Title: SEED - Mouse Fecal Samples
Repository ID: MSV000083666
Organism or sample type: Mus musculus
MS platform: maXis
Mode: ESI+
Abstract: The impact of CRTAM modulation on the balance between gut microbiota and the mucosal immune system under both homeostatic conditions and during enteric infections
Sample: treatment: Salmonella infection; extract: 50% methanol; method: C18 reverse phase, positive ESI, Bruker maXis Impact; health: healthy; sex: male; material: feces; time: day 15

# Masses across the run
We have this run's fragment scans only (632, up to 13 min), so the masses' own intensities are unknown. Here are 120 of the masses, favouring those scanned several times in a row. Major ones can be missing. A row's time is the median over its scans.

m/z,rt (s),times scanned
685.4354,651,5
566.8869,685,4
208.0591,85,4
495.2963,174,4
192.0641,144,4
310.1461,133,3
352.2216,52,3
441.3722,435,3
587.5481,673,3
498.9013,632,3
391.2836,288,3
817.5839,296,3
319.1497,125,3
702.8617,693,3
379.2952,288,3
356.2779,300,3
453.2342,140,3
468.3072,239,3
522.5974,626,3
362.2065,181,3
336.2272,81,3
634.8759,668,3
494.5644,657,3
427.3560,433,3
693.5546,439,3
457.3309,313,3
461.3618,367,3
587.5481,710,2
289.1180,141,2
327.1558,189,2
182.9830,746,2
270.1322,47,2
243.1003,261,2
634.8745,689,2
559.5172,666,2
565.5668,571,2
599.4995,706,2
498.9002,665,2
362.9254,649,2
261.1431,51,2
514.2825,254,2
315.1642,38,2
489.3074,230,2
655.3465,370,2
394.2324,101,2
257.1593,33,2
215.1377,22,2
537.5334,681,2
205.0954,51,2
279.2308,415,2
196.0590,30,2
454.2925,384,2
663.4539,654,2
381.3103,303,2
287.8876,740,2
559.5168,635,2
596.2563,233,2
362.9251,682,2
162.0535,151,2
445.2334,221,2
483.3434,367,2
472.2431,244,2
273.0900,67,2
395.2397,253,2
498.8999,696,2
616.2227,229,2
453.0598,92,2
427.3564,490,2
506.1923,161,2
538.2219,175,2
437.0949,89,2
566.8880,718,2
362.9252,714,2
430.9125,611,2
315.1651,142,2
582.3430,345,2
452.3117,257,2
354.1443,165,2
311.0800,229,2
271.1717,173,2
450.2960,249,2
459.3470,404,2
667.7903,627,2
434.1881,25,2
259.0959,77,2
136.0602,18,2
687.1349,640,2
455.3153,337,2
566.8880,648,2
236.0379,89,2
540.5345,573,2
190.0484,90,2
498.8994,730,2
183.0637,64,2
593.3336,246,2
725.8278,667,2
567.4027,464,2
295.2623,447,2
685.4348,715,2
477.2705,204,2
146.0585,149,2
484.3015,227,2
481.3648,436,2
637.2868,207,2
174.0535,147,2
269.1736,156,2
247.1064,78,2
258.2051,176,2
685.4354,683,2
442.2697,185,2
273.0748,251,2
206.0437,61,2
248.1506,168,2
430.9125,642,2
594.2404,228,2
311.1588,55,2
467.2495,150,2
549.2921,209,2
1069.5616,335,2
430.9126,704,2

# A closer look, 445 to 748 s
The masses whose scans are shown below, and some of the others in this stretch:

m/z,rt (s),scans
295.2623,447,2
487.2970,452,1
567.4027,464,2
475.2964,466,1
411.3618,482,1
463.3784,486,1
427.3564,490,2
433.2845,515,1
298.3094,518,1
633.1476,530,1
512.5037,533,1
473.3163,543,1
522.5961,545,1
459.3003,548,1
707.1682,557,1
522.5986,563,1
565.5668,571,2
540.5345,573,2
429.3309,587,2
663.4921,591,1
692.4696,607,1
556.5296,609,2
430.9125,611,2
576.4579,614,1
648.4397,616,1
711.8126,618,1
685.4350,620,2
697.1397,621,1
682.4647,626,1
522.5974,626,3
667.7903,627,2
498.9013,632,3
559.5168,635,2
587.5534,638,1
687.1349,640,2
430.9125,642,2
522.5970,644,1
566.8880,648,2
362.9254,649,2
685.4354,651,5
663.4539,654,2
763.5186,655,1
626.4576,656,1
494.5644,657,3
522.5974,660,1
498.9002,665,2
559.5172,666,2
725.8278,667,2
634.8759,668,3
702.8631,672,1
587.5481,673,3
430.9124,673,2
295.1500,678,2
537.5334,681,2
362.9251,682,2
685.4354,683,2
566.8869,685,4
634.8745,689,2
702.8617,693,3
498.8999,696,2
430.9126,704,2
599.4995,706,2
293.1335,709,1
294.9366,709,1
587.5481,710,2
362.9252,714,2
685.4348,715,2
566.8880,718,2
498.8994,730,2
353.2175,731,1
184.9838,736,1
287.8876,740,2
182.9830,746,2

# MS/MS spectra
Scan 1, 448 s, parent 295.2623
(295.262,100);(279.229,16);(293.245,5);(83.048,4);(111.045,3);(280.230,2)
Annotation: Best ion formula, uncertain: C19H35O2+.
Fragment ions: 295.262 precursor; 279.229 C18H31O2+; 83.048 C5H7O+
Candidates for C19H34O2 [M+H]+, with the chance of each: Sterculic acid, CCCCCCCCC1=C(CCCCCCCC(=O)O)C1: 0.10; something else: 0.90

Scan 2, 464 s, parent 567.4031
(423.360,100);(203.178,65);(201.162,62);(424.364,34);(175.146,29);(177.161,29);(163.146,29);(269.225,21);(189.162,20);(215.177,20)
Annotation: Best ion formula, uncertain: C36H55O5+.
Fragment ions: 423.360 C30H47O+; 269.225 C20H29+; 215.177 C16H23+; 203.178 C15H23+; 201.162 C15H21+; 189.162 C14H21+; 177.161 C13H21+; 175.146 C13H19+; 163.146 C12H19+
Candidates for C36H56O6 [M+H-H2O]+, with the chance of each: CC1=C(O)C(=O)CC(OC2CC(C)(C)CC3C4=CCC5C6(C)CCC(O)C(C)(CO)C6CCC5(C)C4(C)CCC23C)O1: 0.14; something else: 0.86

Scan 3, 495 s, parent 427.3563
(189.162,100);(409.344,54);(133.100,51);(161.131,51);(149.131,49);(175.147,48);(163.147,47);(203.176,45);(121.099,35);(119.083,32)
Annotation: Ion formula C29H47O2+; adduct and structure open.
Fragment ions: 409.344 C29H45O+; 203.176 C15H23+; 189.162 C14H21+; 175.147 C13H19+; 163.147 C12H19+; 161.131 C12H17+; 149.131 C11H17+; 133.100 C10H13+; 121.099 C9H13+; 119.083 C9H11+

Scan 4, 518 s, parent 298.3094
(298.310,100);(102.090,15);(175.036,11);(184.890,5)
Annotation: C19H40NO+; most likely C19H39NO as [M+H]+. No structure assigned.

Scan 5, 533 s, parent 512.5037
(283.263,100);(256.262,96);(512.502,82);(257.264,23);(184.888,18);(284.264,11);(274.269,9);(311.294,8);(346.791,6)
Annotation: Ion formula C32H66NO3+; adduct and structure open.
Fragment ions: 512.502 precursor; 311.294 C20H39O2+; 283.263 C18H35O2+; 274.269 C16H36NO2+; 256.262 C16H34NO+

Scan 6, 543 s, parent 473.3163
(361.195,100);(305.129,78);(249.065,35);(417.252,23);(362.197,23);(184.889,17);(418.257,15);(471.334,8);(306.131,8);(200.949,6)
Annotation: C29H46O3P+; most likely C29H45O3P as [M+H]+. No structure assigned. Class: Benzene and substituted derivatives.
Fragment ions: 417.252 C25H38O3P+; 305.129 C17H22O3P+
Candidates for C29H45O3P [M+H]+, with the chance of each: CC(C)(C)c1ccc(OP(C)(=O)Oc2ccc(C(C)(C)C)cc2C(C)(C)C)c(C(C)(C)C)c1: 0.25; bis(2,4-ditert-butylphenyl) methyl phosphite, COP(Oc1ccc(C(C)(C)C)cc1C(C)(C)C)Oc1ccc(C(C)(C)C)cc1C(C)(C)C: 0.14; Cc1cc(C(C)(C)C)c(OP(O)Oc2ccc(C(C)(C)C)cc2C(C)(C)C)c(C(C)(C)C)c1: 0.11; something else: 0.50

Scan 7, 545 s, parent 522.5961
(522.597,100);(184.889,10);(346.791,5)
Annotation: Best ion formula, uncertain: C36H76N+. A better scan would help confirm this.

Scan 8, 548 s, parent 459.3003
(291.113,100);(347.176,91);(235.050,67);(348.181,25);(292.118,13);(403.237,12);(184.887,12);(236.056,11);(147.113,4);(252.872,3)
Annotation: C28H44O3P+; most likely C28H43O3P as [M+H]+. No structure assigned. Class: Benzene and substituted derivatives.
Fragment ions: 403.237 C24H36O3P+; 347.176 C20H28O3P+; 291.113 C16H20O3P+
Candidates for C28H43O3P [M+H]+, with the chance of each: bis(2,4-ditert-butylphenyl) hydrogen phosphite, CC(C)(C)c1ccc(OP(O)Oc2ccc(C(C)(C)C)cc2C(C)(C)C)c(C(C)(C)C)c1: 0.49; bis(3,5-ditert-butylphenyl) hydrogen phosphite, CC(C)(C)c1cc(OP(O)Oc2cc(C(C)(C)C)cc(C(C)(C)C)c2)cc(C(C)(C)C)c1: 0.03; bis(3,4-ditert-butylphenyl) hydrogen phosphite, CC(C)(C)c1ccc(OP(O)Oc2ccc(C(C)(C)C)c(C(C)(C)C)c2)cc1C(C)(C)C: 0.03; something else: 0.45

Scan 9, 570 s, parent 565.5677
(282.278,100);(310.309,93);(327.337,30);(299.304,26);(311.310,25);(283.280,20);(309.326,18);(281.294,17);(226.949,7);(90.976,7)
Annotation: [M+H]+ of C36H72N2O2; a weak lead is N-[2-(hexadecanoylamino)ethyl]octadecanamide, CCCCCCCCCCCCCCCCCC(=O)NCCNC(=O)CCCCCCCCCCCCCCC or something close to it. A better scan would help confirm this.
Fragment ions: 327.337 C20H43N2O+; 310.309 C20H40NO+; 309.326 C20H41N2+; 299.304 C18H39N2O+; 282.278 C18H36NO+; 281.294 C18H37N2+

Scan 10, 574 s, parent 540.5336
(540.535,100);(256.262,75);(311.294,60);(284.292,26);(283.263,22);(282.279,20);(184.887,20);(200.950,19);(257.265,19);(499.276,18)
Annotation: Best ion formula, uncertain: C34H70NO3+. A better scan would help confirm this.
Fragment ions: 540.535 precursor; 311.294 C20H39O2+; 284.292 C18H38NO+; 283.263 C18H35O2+; 256.262 C16H34NO+

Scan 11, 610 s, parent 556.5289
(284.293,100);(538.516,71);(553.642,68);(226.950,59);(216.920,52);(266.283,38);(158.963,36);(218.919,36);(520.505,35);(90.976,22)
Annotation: C34H70NO4+; most likely C34H69NO4 as [M+H]+. No structure assigned. Much of the strong signal is not assigned to this ion.

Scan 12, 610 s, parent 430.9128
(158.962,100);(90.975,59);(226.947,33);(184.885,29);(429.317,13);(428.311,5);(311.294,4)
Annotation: Reads as salt cluster ion.

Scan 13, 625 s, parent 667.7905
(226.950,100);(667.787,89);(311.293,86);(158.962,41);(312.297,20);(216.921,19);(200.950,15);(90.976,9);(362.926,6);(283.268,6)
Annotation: Reads as inorganic or metal-containing ion.

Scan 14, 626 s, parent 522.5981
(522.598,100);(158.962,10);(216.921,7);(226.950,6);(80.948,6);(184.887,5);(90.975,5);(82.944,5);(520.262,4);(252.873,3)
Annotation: Reads as inorganic or metal-containing ion.

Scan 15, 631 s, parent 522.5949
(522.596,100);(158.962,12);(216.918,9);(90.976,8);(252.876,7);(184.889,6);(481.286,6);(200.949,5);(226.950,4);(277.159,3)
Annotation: Reads as inorganic or metal-containing ion.

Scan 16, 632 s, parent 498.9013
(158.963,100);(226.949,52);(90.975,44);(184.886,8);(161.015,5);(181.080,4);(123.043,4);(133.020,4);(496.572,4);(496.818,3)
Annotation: Reads as salt cluster ion.

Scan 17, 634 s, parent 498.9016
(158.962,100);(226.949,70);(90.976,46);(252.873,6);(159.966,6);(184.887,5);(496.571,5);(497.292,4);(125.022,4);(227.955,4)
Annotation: Reads as salt cluster ion.

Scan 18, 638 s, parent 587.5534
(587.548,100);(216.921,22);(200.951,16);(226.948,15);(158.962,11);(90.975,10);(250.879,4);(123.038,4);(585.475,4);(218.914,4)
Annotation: Reads as inorganic or metal-containing ion.

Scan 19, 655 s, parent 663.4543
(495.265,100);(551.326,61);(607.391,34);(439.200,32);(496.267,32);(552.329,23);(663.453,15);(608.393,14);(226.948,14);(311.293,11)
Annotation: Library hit: Tris(2,4-di-tert-butylphenyl)phosphate; C42H63O4P; [M+H]+; c1cc(C(C)(C)C)cc(C(C)(C)C)c1OP(=O)(Oc1ccc(C(C)(C)C)cc1C(C)(C)C)Oc1ccc(C(C)(C)C)cc1C(C)(C)C.
Fragment ions: 663.453 precursor; 607.391 C38H56O4P+; 551.326 C34H48O4P+; 495.265 C30H40O4P+; 439.200 C26H32O4P+

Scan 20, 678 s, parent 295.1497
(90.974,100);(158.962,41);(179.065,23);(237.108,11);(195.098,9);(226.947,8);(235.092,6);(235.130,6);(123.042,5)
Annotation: Best ion formula, uncertain: C23H19+. Possibly formed in the source. Much of the strong signal is not assigned to this ion.

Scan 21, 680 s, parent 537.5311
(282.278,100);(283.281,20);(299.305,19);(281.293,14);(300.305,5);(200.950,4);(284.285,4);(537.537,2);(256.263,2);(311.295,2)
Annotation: [M+H]+ of C34H68N2O2; a weak lead is N-[2-(hexadecanoylamino)ethyl]hexadecanamide, CCCCCCCCCCCCCCCC(=O)NCCNC(=O)CCCCCCCCCCCCCCC or something close to it. Class: Fatty Acyls.
Fragment ions: 299.305 C18H39N2O+; 282.278 C18H36NO+; 281.293 C18H37N2+

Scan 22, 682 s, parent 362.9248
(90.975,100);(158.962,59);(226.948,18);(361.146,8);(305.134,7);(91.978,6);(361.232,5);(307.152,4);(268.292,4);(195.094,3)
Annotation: Reads as salt cluster ion.

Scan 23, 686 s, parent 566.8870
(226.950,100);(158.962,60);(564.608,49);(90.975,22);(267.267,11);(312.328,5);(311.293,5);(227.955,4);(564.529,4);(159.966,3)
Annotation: Reads as salt cluster ion.

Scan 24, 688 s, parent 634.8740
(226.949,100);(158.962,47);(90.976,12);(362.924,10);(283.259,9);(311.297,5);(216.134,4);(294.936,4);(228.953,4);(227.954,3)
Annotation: Reads as salt cluster ion.

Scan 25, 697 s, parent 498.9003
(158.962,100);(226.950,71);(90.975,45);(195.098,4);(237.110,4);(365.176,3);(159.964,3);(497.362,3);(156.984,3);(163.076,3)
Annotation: Reads as salt cluster ion.

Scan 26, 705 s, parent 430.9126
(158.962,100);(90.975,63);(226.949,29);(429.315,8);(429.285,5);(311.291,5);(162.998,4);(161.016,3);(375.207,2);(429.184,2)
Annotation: Reads as salt cluster ion.

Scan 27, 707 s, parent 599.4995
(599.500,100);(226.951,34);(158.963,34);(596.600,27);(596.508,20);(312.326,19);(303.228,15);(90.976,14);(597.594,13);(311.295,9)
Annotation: Reads as inorganic or metal-containing ion.

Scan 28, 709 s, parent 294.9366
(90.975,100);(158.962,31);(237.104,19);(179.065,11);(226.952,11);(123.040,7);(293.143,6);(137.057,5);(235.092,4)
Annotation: Reads as salt cluster ion.

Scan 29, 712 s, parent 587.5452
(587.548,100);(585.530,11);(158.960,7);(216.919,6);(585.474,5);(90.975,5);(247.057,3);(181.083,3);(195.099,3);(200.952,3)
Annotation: Reads as inorganic or metal-containing ion. A better scan would help confirm this.

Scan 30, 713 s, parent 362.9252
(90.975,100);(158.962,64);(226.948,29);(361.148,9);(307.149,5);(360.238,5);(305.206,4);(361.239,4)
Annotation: Reads as salt cluster ion.

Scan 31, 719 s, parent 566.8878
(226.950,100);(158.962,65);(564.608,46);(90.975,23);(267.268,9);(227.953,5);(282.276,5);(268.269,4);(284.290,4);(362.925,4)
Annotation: Reads as salt cluster ion.

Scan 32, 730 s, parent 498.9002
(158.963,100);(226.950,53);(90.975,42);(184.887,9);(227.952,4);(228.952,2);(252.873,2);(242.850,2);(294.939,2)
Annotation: Reads as salt cluster ion.

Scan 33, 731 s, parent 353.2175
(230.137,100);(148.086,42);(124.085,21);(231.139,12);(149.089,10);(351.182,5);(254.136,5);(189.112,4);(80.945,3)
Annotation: Likely magnesium adduct ion: MgC13H35N3O4S+. A better scan would help confirm this.

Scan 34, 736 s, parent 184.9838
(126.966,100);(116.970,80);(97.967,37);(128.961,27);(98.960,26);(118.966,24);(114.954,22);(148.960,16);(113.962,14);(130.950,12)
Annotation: Reads as inorganic or metal-containing ion.

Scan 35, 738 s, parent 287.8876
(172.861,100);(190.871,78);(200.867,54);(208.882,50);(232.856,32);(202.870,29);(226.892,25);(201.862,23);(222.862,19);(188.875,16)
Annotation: Reads as inorganic or metal-containing ion.

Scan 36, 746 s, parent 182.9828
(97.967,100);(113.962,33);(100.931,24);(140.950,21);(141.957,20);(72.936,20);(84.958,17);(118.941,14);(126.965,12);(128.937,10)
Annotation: Reads as inorganic or metal-containing ion.

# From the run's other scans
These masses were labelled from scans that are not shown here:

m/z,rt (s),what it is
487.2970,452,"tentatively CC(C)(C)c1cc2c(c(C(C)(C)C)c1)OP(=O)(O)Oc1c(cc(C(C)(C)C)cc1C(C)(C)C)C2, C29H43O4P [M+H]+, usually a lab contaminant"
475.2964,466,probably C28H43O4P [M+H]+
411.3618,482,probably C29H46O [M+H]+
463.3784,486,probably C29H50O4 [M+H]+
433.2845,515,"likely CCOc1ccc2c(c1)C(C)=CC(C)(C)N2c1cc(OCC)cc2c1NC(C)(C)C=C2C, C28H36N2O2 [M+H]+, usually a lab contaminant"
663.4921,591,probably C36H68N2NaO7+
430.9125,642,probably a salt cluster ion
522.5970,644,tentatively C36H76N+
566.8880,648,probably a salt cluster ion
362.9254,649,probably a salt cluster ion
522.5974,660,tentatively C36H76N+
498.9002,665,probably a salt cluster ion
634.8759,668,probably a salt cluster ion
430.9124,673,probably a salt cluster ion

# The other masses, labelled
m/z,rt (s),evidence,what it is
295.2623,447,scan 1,tentatively C19H35O2+
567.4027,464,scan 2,tentatively C36H55O5+
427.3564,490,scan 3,C29H47O2+
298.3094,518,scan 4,probably C19H39NO [M+H]+
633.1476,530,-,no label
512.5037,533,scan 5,C32H66NO3+
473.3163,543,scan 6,probably C29H45O3P [M+H]+
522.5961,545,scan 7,tentatively C36H76N+
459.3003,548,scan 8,probably C28H43O3P [M+H]+
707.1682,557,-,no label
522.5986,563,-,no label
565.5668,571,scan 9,"tentatively N-[2-(hexadecanoylamino)ethyl]octadecanamide or an isomer, C36H72N2O2 [M+H]+, usually a lab contaminant"
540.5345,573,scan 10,tentatively C34H70NO3+
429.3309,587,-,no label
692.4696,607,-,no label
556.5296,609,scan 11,probably C34H69NO4 [M+H]+ (the spectrum may be mixed)
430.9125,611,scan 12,probably a salt cluster ion
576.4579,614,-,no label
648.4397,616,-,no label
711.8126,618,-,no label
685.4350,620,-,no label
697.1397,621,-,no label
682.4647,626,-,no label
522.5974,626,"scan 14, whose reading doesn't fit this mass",no label
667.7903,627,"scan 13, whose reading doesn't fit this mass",no label
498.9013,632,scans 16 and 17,probably a salt cluster ion
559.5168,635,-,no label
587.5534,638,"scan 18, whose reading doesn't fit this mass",no label
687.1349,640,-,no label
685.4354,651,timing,"probably [M+Na]+ of the molecule that gives 663.4539 (putatively Tris(2,4-di-tert-butylphenyl)phosphate), usually a lab contaminant"
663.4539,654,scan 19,"putatively Tris(2,4-di-tert-butylphenyl)phosphate, C42H63O4P [M+H]+, usually a lab contaminant"
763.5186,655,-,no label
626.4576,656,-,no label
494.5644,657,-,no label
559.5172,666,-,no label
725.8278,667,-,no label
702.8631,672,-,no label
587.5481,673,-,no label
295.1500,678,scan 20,tentatively C23H19+ (the spectrum may be mixed)
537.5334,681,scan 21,"tentatively N-[2-(hexadecanoylamino)ethyl]hexadecanamide or an isomer, C34H68N2O2 [M+H]+, usually a lab contaminant"
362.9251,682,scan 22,probably a salt cluster ion
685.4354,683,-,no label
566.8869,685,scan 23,probably a salt cluster ion
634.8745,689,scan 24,probably a salt cluster ion
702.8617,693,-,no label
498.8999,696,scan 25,probably a salt cluster ion
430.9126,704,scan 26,probably a salt cluster ion
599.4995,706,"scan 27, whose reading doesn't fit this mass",no label
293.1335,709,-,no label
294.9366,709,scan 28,probably a salt cluster ion
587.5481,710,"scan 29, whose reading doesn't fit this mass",no label
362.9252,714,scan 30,probably a salt cluster ion
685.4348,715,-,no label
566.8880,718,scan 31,probably a salt cluster ion
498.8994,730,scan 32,probably a salt cluster ion
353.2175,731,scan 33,probably a magnesium adduct ion
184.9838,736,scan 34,probably an inorganic or metal-containing ion
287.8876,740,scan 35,probably an inorganic or metal-containing ion
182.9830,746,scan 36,probably an inorganic or metal-containing ion

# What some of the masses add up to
- At 654 s, 2 masses probably come from one molecule, putatively Tris(2,4-di-tert-butylphenyl)phosphate (C42H63O4P), usually a lab contaminant: 663.4539 [M+H]+ and 685.4354 [M+Na]+.